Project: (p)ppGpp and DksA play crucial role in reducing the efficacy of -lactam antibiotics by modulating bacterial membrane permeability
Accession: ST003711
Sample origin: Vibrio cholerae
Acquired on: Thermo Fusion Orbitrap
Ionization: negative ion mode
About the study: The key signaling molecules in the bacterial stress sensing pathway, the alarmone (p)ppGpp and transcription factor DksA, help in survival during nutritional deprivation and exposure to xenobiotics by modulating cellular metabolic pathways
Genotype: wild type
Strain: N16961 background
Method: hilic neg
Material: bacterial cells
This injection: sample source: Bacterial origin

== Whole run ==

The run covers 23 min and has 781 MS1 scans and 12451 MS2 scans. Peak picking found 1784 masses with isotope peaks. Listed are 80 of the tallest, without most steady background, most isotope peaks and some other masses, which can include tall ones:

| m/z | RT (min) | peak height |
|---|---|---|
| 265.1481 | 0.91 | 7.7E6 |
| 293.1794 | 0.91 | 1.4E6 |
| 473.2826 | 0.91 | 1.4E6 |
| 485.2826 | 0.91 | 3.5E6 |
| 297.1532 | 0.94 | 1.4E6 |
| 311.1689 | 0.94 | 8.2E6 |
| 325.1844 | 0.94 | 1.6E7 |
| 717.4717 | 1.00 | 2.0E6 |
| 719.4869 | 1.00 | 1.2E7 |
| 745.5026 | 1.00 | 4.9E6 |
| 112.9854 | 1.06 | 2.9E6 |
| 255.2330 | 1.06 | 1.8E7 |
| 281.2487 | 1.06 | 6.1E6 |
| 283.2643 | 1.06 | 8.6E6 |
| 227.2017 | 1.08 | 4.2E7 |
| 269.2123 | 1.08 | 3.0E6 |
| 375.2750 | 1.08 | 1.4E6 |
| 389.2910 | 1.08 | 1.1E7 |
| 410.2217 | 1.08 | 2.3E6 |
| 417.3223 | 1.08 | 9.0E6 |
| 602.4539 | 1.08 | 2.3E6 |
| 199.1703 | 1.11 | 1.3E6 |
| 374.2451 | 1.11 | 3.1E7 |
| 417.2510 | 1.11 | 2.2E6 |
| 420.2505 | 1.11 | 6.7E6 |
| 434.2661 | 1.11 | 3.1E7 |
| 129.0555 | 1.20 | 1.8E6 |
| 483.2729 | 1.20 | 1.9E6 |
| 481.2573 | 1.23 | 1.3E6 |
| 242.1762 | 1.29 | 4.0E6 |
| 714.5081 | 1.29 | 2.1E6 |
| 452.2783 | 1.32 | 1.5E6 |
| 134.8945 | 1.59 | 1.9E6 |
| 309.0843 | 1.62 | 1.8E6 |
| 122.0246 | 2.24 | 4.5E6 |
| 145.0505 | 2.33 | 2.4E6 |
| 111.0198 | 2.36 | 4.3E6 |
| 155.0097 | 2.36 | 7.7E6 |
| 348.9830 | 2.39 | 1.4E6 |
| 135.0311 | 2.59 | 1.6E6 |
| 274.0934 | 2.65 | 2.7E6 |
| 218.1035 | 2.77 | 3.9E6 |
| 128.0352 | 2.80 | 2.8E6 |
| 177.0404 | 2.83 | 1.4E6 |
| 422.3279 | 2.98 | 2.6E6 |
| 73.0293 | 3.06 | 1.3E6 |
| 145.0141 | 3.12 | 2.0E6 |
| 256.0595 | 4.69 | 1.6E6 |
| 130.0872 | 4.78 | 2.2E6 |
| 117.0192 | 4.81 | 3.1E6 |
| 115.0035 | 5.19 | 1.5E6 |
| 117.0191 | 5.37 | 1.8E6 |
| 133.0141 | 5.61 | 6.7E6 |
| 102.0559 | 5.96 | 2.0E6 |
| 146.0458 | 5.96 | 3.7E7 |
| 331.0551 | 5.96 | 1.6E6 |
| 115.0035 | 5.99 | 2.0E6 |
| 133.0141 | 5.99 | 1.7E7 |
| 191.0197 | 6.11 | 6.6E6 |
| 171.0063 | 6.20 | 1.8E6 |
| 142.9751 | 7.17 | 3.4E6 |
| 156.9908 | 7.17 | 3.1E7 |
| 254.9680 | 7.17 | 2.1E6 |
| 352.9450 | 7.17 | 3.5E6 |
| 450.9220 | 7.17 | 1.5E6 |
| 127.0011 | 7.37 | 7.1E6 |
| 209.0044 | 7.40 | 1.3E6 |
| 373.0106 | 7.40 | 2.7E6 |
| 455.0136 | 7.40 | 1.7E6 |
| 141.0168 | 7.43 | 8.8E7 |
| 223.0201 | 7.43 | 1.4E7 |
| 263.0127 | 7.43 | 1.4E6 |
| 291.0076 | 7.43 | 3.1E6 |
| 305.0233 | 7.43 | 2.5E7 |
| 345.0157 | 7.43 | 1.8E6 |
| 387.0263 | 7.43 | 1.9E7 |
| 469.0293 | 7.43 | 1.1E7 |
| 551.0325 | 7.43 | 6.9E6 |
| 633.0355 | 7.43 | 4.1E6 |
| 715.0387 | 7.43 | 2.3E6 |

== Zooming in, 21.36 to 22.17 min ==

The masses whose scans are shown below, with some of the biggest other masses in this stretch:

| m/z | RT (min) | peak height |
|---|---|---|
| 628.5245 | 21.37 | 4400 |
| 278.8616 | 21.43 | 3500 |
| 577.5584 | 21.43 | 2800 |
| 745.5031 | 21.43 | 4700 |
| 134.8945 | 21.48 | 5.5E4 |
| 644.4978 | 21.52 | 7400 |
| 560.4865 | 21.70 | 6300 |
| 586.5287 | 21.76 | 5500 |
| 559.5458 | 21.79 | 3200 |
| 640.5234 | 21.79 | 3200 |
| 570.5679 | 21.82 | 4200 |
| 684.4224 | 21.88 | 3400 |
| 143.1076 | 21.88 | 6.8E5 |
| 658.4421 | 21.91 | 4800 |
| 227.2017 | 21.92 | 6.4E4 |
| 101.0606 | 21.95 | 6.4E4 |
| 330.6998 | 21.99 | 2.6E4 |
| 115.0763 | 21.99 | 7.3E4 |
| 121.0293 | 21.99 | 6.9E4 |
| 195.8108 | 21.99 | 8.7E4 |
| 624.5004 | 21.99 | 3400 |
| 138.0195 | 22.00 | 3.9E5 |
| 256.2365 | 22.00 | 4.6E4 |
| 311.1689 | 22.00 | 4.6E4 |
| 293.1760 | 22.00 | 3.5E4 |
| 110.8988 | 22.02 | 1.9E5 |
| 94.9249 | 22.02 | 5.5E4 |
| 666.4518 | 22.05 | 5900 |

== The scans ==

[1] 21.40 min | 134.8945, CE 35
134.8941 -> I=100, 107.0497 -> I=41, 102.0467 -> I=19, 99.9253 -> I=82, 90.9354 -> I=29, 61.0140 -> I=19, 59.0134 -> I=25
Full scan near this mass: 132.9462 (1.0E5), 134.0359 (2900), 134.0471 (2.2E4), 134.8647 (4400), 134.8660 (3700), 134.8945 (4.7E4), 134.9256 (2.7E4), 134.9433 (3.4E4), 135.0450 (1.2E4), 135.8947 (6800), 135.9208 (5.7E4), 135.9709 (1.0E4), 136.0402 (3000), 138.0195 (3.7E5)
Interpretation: No annotation. The spectrum may be mixed.

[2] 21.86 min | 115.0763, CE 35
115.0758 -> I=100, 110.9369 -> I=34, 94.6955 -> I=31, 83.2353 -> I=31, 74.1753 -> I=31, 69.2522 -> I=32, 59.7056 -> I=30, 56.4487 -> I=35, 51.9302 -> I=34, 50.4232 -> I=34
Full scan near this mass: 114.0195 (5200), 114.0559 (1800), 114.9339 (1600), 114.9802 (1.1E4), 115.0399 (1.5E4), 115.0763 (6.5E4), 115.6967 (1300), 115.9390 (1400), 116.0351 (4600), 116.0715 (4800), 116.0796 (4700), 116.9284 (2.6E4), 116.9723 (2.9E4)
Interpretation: Tentative composition C6H11O2-. This scan alone may not settle the call. Some main peaks are unassigned, so the spectrum may be mixed.

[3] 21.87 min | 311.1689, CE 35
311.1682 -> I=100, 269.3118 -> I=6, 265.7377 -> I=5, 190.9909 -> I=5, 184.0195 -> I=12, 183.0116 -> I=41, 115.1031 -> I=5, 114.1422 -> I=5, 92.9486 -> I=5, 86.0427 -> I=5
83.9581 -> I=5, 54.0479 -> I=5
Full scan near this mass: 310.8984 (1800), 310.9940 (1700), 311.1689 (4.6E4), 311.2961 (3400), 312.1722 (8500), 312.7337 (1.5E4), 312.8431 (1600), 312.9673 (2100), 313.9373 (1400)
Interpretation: Tentative composition C17H27O3S-.
Peaks:
  183.0116 = C8H7O3S- loss of C9H20
  184.0195 = C8H8O3S-•
  311.1682 = C17H27O3S- (precursor)
Candidates for C17H28O3S [M-H]-, with the chance of each:
  0.10 4-undecan-3-ylbenzenesulfonic acid, CCCCCCCCC(CC)c1ccc(S(=O)(=O)O)cc1
  0.04 4-undecylbenzenesulfonic acid, CCCCCCCCCCCc1ccc(S(=O)(=O)O)cc1
  0.03 C11-LAS, CCCCCCC(CCCC)c1ccc(S(=O)(=O)O)cc1
  0.03 4-undecan-2-ylbenzenesulfonic acid, CCCCCCCCCC(C)c1ccc(S(=O)(=O)O)cc1
  0.80 not listed

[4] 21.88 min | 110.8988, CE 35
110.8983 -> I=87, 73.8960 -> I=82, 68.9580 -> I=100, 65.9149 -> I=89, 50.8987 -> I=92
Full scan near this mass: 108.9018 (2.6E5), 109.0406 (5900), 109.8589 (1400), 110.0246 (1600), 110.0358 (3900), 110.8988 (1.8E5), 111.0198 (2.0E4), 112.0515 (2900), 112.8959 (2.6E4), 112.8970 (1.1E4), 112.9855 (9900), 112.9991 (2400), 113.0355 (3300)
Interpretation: Likely inorganic or metal-containing ion.

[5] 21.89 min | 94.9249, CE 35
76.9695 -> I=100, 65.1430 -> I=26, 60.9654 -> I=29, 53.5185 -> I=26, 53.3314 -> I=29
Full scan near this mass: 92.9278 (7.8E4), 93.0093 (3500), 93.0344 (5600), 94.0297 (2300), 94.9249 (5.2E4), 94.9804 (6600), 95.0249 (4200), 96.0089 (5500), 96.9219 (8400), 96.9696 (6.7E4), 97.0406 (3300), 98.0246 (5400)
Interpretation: Likely inorganic or metal-containing ion. This scan alone may not settle the call.

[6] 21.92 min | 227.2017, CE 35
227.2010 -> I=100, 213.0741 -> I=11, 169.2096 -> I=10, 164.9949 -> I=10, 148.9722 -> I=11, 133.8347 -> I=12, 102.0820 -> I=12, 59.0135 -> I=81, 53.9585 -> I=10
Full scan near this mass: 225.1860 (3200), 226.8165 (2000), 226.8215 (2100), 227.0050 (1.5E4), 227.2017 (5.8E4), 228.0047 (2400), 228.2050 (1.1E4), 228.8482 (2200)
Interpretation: Likely formula C14H28O2 ([M-H]-, ion C14H27O2-).
Peaks:
  59.0135 = C2H3O2- loss of C12H24
  227.2010 = C14H27O2- (precursor)
Candidates for C14H28O2 [M-H]-, with the chance of each:
  0.18 Dodecyl acetate, CCCCCCCCCCCCOC(C)=O
  0.82 not listed

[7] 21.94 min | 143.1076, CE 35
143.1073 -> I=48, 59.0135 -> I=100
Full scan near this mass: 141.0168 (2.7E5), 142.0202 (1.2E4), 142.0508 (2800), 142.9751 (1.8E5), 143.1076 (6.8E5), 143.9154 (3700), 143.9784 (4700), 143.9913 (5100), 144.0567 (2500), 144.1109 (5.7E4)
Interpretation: Likely formula C8H16O2 ([M-H]-, ion C8H15O2-). This scan alone may not settle the call.
Peaks:
  59.0135 = C2H3O2- loss of C6H12
  143.1073 = C8H15O2- (precursor)
Candidates for C8H16O2 [M-H]-, with the chance of each:
  0.22 Hexyl acetate, CCCCCCOC(C)=O
  0.78 not listed

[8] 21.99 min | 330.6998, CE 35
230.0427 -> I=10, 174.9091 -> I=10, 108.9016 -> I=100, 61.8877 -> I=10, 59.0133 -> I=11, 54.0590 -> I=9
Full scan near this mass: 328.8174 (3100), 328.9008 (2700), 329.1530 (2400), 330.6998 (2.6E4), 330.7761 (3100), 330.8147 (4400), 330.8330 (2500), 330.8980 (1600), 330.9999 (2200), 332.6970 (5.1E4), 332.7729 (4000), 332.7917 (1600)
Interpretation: Likely inorganic or metal-containing ion.

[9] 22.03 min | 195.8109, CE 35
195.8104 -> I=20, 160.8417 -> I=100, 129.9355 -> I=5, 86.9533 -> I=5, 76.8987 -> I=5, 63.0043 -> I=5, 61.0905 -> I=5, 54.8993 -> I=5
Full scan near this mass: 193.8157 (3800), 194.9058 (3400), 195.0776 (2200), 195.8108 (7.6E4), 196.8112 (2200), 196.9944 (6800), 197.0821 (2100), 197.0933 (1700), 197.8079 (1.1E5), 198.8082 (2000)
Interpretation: Likely inorganic or metal-containing ion.

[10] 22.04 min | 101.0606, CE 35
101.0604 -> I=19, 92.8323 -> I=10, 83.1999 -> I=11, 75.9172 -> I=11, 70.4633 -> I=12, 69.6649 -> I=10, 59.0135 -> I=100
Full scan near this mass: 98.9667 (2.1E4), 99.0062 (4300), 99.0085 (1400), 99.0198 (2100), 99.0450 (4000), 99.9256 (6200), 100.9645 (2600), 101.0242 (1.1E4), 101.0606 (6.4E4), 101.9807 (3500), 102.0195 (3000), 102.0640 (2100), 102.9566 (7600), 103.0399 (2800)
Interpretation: Ion formula C5H9O2-; adduct and structure open. This scan alone may not settle the call.
Peaks:
  59.0135 = C2H3O2- loss of C3H6
  101.0604 = C5H9O2- (precursor)

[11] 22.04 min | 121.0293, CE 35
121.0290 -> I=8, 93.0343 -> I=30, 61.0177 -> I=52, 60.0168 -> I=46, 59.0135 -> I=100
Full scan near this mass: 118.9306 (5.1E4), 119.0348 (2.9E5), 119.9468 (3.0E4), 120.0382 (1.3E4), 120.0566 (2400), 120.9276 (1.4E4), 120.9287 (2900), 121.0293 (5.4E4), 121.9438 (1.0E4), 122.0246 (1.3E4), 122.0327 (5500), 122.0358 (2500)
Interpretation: Likely formula C7H6O2 ([M-H]-, ion C7H5O2-).

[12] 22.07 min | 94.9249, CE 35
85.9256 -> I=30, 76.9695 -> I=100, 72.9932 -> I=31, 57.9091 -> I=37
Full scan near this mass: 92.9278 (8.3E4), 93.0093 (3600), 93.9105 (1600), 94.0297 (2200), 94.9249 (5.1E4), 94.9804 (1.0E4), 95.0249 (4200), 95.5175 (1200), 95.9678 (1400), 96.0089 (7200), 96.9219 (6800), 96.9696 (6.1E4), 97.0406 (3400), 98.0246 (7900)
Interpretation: Likely inorganic or metal-containing ion.

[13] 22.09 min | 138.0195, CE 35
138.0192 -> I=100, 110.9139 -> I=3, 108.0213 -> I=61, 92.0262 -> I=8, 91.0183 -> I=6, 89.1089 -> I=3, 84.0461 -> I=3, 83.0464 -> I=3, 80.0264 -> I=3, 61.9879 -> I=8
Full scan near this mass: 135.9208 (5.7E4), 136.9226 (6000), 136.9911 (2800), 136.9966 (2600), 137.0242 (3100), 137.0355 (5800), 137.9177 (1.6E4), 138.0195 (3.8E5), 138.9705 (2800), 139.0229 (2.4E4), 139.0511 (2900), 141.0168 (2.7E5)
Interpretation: Ion formula C6H4NO3-; adduct and structure open.

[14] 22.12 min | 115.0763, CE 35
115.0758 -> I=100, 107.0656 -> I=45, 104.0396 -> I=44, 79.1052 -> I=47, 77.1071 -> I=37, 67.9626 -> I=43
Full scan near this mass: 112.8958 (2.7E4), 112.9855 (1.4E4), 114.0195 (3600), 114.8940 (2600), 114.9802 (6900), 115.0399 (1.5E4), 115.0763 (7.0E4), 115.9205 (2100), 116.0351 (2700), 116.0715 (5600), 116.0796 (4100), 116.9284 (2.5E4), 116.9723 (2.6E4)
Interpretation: Tentative composition C6H11O2-. This scan alone may not settle the call. Some main peaks are unassigned, so the spectrum may be mixed.

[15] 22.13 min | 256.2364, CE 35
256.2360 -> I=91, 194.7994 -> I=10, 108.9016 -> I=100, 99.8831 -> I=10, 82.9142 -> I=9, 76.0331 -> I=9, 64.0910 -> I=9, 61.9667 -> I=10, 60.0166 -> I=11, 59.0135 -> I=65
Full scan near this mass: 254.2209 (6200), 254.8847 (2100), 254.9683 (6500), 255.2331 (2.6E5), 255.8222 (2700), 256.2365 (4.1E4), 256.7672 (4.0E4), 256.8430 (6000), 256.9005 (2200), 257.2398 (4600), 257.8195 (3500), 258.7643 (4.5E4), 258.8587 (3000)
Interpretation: Ion formula C16H31O2-; adduct and structure open. The selected precursor is its M+1 isotope peak. The spectrum may be mixed.

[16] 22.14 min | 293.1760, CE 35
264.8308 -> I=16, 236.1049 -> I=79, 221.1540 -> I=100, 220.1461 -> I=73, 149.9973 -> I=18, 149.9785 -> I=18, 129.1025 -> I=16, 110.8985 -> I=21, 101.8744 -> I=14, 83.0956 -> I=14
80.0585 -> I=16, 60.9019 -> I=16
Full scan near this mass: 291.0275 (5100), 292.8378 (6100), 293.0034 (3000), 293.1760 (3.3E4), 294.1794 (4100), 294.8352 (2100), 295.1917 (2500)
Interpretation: Ion formula C17H25O4-; adduct and structure open. This scan alone may not settle the call.
Peaks:
  220.1461 = C14H20O2-•
  221.1540 = C14H21O2- loss of C3H4O2
  236.1049 = C13H16O4-•

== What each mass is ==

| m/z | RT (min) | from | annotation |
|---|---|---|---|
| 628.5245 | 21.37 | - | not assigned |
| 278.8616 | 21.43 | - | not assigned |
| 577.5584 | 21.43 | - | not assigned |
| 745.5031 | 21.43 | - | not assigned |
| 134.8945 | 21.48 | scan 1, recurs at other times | not assigned (perhaps background, or a peak's tail) |
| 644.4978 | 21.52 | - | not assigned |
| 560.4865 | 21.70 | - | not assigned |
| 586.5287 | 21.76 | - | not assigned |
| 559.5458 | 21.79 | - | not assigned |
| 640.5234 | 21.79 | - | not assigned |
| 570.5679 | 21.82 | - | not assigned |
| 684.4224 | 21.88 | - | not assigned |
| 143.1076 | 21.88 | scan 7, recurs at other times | probably C8H16O2 [M-H]- (perhaps background, or a peak's tail) |
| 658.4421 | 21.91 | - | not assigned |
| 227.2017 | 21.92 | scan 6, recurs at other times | probably C14H28O2 [M-H]- (perhaps background, or a peak's tail) |
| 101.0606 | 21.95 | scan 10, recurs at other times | probably C5H9O2- (perhaps background, or a peak's tail) |
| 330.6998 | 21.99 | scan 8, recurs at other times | probably an inorganic or metal-containing ion (perhaps background, or a peak's tail) |
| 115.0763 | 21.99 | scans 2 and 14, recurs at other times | tentatively C6H11O2- (the spectrum may be mixed) (perhaps background, or a peak's tail) |
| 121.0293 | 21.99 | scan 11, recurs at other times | probably C7H6O2 [M-H]- (perhaps background, or a peak's tail) |
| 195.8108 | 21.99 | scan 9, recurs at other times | probably an inorganic or metal-containing ion (perhaps background, or a peak's tail) |
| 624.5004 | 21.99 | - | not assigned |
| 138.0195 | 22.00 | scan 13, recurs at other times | probably C6H4NO3- (perhaps background, or a peak's tail) |
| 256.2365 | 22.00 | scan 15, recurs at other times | perhaps an isotope peak of C16H31O2- (perhaps background, or a peak's tail) |
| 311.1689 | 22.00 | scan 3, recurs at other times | tentatively C17H27O3S- (perhaps background, or a peak's tail) |
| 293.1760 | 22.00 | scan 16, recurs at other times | probably C17H25O4- (perhaps background, or a peak's tail) |
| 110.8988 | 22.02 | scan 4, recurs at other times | probably an inorganic or metal-containing ion (perhaps background, or a peak's tail) |
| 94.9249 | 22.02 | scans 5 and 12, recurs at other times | probably an inorganic or metal-containing ion (perhaps background, or a peak's tail) |
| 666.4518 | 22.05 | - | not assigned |